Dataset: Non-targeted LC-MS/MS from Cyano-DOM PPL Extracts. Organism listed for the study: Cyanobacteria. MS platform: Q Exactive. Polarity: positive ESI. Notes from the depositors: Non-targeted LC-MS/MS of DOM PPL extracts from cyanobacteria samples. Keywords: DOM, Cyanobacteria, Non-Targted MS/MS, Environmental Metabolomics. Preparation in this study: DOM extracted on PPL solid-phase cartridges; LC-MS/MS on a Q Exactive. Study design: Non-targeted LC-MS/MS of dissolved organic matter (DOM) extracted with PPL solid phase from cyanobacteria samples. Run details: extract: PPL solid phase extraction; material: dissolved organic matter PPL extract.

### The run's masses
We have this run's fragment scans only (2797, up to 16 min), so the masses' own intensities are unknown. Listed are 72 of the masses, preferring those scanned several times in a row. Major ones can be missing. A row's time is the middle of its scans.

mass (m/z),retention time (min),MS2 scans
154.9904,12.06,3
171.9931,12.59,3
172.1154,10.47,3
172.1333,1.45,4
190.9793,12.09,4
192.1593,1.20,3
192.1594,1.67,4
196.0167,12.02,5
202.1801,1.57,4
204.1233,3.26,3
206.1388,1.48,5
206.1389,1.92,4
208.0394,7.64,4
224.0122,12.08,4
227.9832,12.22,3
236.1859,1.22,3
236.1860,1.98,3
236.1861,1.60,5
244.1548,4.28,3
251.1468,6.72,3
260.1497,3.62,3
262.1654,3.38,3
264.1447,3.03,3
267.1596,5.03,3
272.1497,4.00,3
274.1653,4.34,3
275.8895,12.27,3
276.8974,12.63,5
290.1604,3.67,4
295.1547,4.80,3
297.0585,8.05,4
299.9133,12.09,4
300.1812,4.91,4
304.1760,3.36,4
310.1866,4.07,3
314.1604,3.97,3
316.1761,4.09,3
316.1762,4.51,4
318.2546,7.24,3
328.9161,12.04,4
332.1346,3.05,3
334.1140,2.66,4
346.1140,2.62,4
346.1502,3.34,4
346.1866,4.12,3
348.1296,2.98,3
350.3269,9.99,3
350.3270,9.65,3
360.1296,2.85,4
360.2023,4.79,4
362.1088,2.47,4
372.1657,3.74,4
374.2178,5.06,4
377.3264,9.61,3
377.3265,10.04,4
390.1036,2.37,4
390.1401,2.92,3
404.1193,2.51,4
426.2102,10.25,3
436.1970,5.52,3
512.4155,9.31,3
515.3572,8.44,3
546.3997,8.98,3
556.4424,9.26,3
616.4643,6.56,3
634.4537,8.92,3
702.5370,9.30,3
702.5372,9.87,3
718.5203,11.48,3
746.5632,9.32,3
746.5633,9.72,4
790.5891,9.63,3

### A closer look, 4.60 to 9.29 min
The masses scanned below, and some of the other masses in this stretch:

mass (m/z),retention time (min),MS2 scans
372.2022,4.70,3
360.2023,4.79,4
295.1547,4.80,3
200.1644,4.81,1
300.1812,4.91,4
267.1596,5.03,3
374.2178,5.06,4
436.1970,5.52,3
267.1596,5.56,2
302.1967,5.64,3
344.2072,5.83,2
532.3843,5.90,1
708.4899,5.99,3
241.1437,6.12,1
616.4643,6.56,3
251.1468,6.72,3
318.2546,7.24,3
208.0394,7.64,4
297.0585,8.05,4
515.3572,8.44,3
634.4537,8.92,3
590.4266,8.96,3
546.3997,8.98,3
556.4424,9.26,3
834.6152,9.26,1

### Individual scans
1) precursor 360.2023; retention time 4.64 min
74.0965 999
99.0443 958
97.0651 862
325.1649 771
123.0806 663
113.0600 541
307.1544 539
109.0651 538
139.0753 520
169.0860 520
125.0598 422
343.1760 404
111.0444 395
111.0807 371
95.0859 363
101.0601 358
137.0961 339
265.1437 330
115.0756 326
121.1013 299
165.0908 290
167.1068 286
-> Composition C17H30NO7+; not identified further.
Assigned peaks:
95.0859 C7H11+
97.0651 C6H9O+
99.0443 C5H7O2+
101.0601 C5H9O2+
109.0651 C7H9O+
111.0444 C6H7O2+
111.0807 C7H11O+
113.0600 C6H9O2+
115.0756 C6H11O2+
121.1013 C9H13+
123.0806 C8H11O+
125.0598 C7H9O2+
137.0961 C9H13O+
139.0753 C8H11O2+
165.0908 C10H13O2+
167.1068 C10H15O2+
169.0860 C9H13O3+
265.1437 C15H21O4+
307.1544 C17H23O5+ loss of 2 H2O + NH3
325.1649 C17H25O6+ loss of H2O + NH3
343.1760 C17H27O7+ loss of NH3

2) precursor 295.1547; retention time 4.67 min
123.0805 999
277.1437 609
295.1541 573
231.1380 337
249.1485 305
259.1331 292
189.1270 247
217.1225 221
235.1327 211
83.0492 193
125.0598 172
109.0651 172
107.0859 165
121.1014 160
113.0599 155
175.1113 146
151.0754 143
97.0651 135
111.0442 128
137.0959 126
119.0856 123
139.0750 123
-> Level 3: related to the [M+H-H2O]+ ion of artemisinin, CC1CCC2C(C)C(=O)OC3OC4(C)CCC1C32OO4, with +CH2O (+30.0106 Da). That gives C16H23O5+. Treat the relationship as a lead only.
Assigned peaks:
97.0651 C6H9O+
107.0859 C8H11+
109.0651 C7H9O+
119.0856 C9H11+
121.1014 C9H13+
123.0805 C8H11O+
125.0598 C7H9O2+
137.0959 C9H13O+
139.0750 C8H11O2+
151.0754 C9H11O2+
175.1113 C12H15O+
189.1270 C13H17O+
217.1225 C14H17O2+ loss of C2H6O3
231.1380 C15H19O2+ loss of CH2O2 + H2O
235.1327 C14H19O3+ loss of C2H4O2
249.1485 C15H21O3+ loss of CH2O2
259.1331 C16H19O3+ loss of 2 H2O
277.1437 C16H21O4+ loss of H2O
295.1541 C16H23O5+ (precursor)

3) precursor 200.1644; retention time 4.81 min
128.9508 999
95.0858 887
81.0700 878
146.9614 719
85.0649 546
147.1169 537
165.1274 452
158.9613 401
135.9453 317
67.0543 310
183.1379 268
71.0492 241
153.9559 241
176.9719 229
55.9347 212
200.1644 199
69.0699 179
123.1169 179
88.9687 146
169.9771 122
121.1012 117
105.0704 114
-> Composition C11H22NO2+; not identified further.
Assigned peaks:
67.0543 C5H7+
69.0699 C5H9+
71.0492 C4H7O+
81.0700 C6H9+
85.0649 C5H9O+
95.0858 C7H11+
105.0704 C8H9+
121.1012 C9H13+
123.1169 C9H15+ loss of C2H7NO2
147.1169 C11H15+ loss of 2 H2O + NH3
165.1274 C11H17O+ loss of H2O + NH3
183.1379 C11H19O2+ loss of NH3
200.1644 C11H22NO2+ (precursor)

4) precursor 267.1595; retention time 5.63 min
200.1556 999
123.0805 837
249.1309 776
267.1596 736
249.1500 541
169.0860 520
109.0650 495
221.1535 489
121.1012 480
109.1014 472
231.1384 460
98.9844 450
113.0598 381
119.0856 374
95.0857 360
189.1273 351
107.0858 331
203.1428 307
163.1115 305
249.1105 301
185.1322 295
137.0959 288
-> Composition C15H23O4+; not identified further.
Assigned peaks:
95.0857 C7H11+
107.0858 C8H11+
109.0650 C7H9O+
109.1014 C8H13+
113.0598 C6H9O2+
119.0856 C9H11+
121.1012 C9H13+
123.0805 C8H11O+
137.0959 C9H13O+
163.1115 C11H15O+
169.0860 C9H13O3+ loss of C6H10O
185.1322 C14H17+
189.1273 C13H17O+ loss of C2H6O3
203.1428 C14H19O+ loss of CH2O2 + H2O
221.1535 C14H21O2+ loss of CH2O2
231.1384 C15H19O2+ loss of 2 H2O
249.1500 C15H21O3+ loss of H2O
267.1596 C15H23O4+ (precursor)

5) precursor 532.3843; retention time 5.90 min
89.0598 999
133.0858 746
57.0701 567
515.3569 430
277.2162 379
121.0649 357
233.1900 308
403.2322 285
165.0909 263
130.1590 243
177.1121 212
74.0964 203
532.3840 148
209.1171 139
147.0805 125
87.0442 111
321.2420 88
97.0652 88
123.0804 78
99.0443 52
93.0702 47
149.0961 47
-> Tentative composition C28H54NO8+.
Assigned peaks:
57.0701 C4H9+
87.0442 C4H7O2+
93.0702 C7H9+
97.0652 C6H9O+
99.0443 C5H7O2+
121.0649 C8H9O+
123.0804 C8H11O+
147.0805 C10H11O+
149.0961 C10H13O+
165.0909 C10H13O2+
209.1171 C12H17O3+
233.1900 C16H25O+
277.2162 C18H29O2+
403.2322 C20H35O8+
515.3569 C28H51O8+ loss of NH3
532.3840 C28H54NO8+ (precursor)

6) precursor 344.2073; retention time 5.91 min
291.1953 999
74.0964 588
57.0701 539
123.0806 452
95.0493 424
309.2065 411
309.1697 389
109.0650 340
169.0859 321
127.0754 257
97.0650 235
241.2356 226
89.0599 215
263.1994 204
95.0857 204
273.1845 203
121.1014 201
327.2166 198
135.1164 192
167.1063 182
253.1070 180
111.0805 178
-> Composition C17H30NO6+; not identified further. This scan alone may not settle the call.
Assigned peaks:
57.0701 C4H9+
89.0599 C4H9O2+
95.0493 C6H7O+
95.0857 C7H11+
97.0650 C6H9O+
109.0650 C7H9O+
111.0805 C7H11O+
121.1014 C9H13+
123.0806 C8H11O+
127.0754 C7H11O2+
135.1164 C10H15+
167.1063 C10H15O2+
169.0859 C9H13O3+
309.1697 C17H25O5+ loss of H2O + NH3

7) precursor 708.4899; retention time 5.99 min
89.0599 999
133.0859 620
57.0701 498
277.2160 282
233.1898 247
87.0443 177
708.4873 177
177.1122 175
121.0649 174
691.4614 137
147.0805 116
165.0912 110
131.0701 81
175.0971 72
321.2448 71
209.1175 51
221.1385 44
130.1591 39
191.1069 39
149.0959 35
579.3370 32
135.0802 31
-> Tentatively Octoxynol-11, CC(C)(C)CC(C)(C)c1ccc(OCCOCCOCCOCCOCCOCCOCCOCCOCCOCCOCCO)cc1 (C36H66O12, [M+NH4]+).
Ranked candidates for C36H66O12 [M+NH4]+:
Octoxynol-11, CC(C)(C)CC(C)(C)c1ccc(OCCOCCOCCOCCOCCOCCOCCOCCOCCOCCOCCO)cc1 (0.65)
CCCCCCCCc1ccc(OCCOCCOCCOCCOCCOCCOCCOCCOCCOCCOCCO)cc1 (0.03)
something else (0.32)
Assigned peaks:
57.0701 C4H9+
87.0443 C4H7O2+
89.0599 C4H9O2+
121.0649 C8H9O+
131.0701 C6H11O3+
133.0859 C6H13O3+
147.0805 C10H11O+
165.0912 C10H13O2+
175.0971 C8H15O4+
177.1122 C8H17O4+
209.1175 C12H17O3+
221.1385 C10H21O5+
233.1898 C16H25O+
277.2160 C18H29O2+
691.4614 C36H67O12+ loss of NH3
708.4873 C36H70NO12+ (precursor)

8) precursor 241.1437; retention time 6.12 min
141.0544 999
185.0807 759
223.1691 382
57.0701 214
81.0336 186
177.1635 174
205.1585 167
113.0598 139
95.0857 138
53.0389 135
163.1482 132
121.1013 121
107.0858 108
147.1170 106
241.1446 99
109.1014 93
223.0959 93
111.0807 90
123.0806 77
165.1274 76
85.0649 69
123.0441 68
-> Tentative composition C13H21O4+.
Assigned peaks:
53.0389 C4H5+
57.0701 C4H9+
81.0336 C5H5O+
85.0649 C5H9O+
95.0857 C7H11+
107.0858 C8H11+
109.1014 C8H13+
111.0807 C7H11O+
113.0598 C6H9O2+
121.1013 C9H13+
123.0441 C7H7O2+
123.0806 C8H11O+
141.0544 C7H9O3+
147.1170 C11H15+ loss of C2H6O4
163.1482 C12H19+ loss of CH2O4
165.1274 C11H17O+ loss of C2H4O3
185.0807 C9H13O4+ loss of C4H8
241.1446 C13H21O4+ (precursor)

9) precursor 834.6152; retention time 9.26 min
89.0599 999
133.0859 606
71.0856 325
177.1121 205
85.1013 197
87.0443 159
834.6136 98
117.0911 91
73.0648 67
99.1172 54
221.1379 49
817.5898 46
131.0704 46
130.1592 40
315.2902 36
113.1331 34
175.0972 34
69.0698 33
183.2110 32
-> Tentatively CCCCCCCCCCCCCOCCOCCOCCOCCOCCOCCOCCOCCOCCOCCOCCOCCOCCOCCO or a related isomer (C41H84O15, [M+NH4]+). Likely class: Organooxygen compounds.
Ranked candidates for C41H84O15 [M+NH4]+:
CCCCCCCCCCCCCOCCOCCOCCOCCOCCOCCOCCOCCOCCOCCOCCOCCOCCOCCO (0.37)
CC(C)CCCCCCCCCCOCCOCCOCCOCCOCCOCCOCCOCCOCCOCCOCCOCCOCCOCCO (0.05)
something else (0.58)
Assigned peaks:
71.0856 C5H11+
73.0648 C4H9O+
85.1013 C6H13+
87.0443 C4H7O2+
89.0599 C4H9O2+
99.1172 C7H15+
117.0911 C6H13O2+
131.0704 C6H11O3+
133.0859 C6H13O3+
177.1121 C8H17O4+
221.1379 C10H21O5+
817.5898 C41H85O15+ loss of NH3
834.6136 C41H88NO15+ (precursor)

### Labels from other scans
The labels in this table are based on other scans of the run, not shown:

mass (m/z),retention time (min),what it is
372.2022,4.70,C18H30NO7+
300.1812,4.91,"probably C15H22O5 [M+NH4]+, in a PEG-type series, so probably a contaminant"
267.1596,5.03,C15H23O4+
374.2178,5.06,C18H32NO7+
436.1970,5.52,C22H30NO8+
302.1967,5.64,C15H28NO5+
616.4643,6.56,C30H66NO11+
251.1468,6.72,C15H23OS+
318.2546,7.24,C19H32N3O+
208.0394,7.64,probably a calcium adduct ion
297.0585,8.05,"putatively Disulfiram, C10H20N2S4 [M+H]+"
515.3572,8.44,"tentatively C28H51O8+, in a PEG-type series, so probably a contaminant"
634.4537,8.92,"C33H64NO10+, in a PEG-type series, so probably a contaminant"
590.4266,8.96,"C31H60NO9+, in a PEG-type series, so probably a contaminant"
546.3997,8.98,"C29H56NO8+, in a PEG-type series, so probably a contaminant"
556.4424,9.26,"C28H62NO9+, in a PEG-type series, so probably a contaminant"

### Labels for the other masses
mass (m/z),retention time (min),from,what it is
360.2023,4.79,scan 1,C17H30NO7+
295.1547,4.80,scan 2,C16H23O5+
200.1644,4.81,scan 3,C11H22NO2+
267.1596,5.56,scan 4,C15H23O4+
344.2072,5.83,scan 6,"probably C17H30NO6+, in a PEG-type series, so probably a contaminant"
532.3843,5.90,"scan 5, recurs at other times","tentatively C28H54NO8+ (perhaps background, or a peak's tail)"
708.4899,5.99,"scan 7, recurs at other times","tentatively Octoxynol-11, C36H66O12 [M+NH4]+, usually a lab contaminant (perhaps background, or a peak's tail)"
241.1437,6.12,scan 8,tentatively C13H21O4+
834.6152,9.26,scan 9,"tentatively CCCCCCCCCCCCCOCCOCCOCCOCCOCCOCCOCCOCCOCCOCCOCCOCCOCCOCCO or an isomer, C41H84O15 [M+NH4]+, usually a lab contaminant"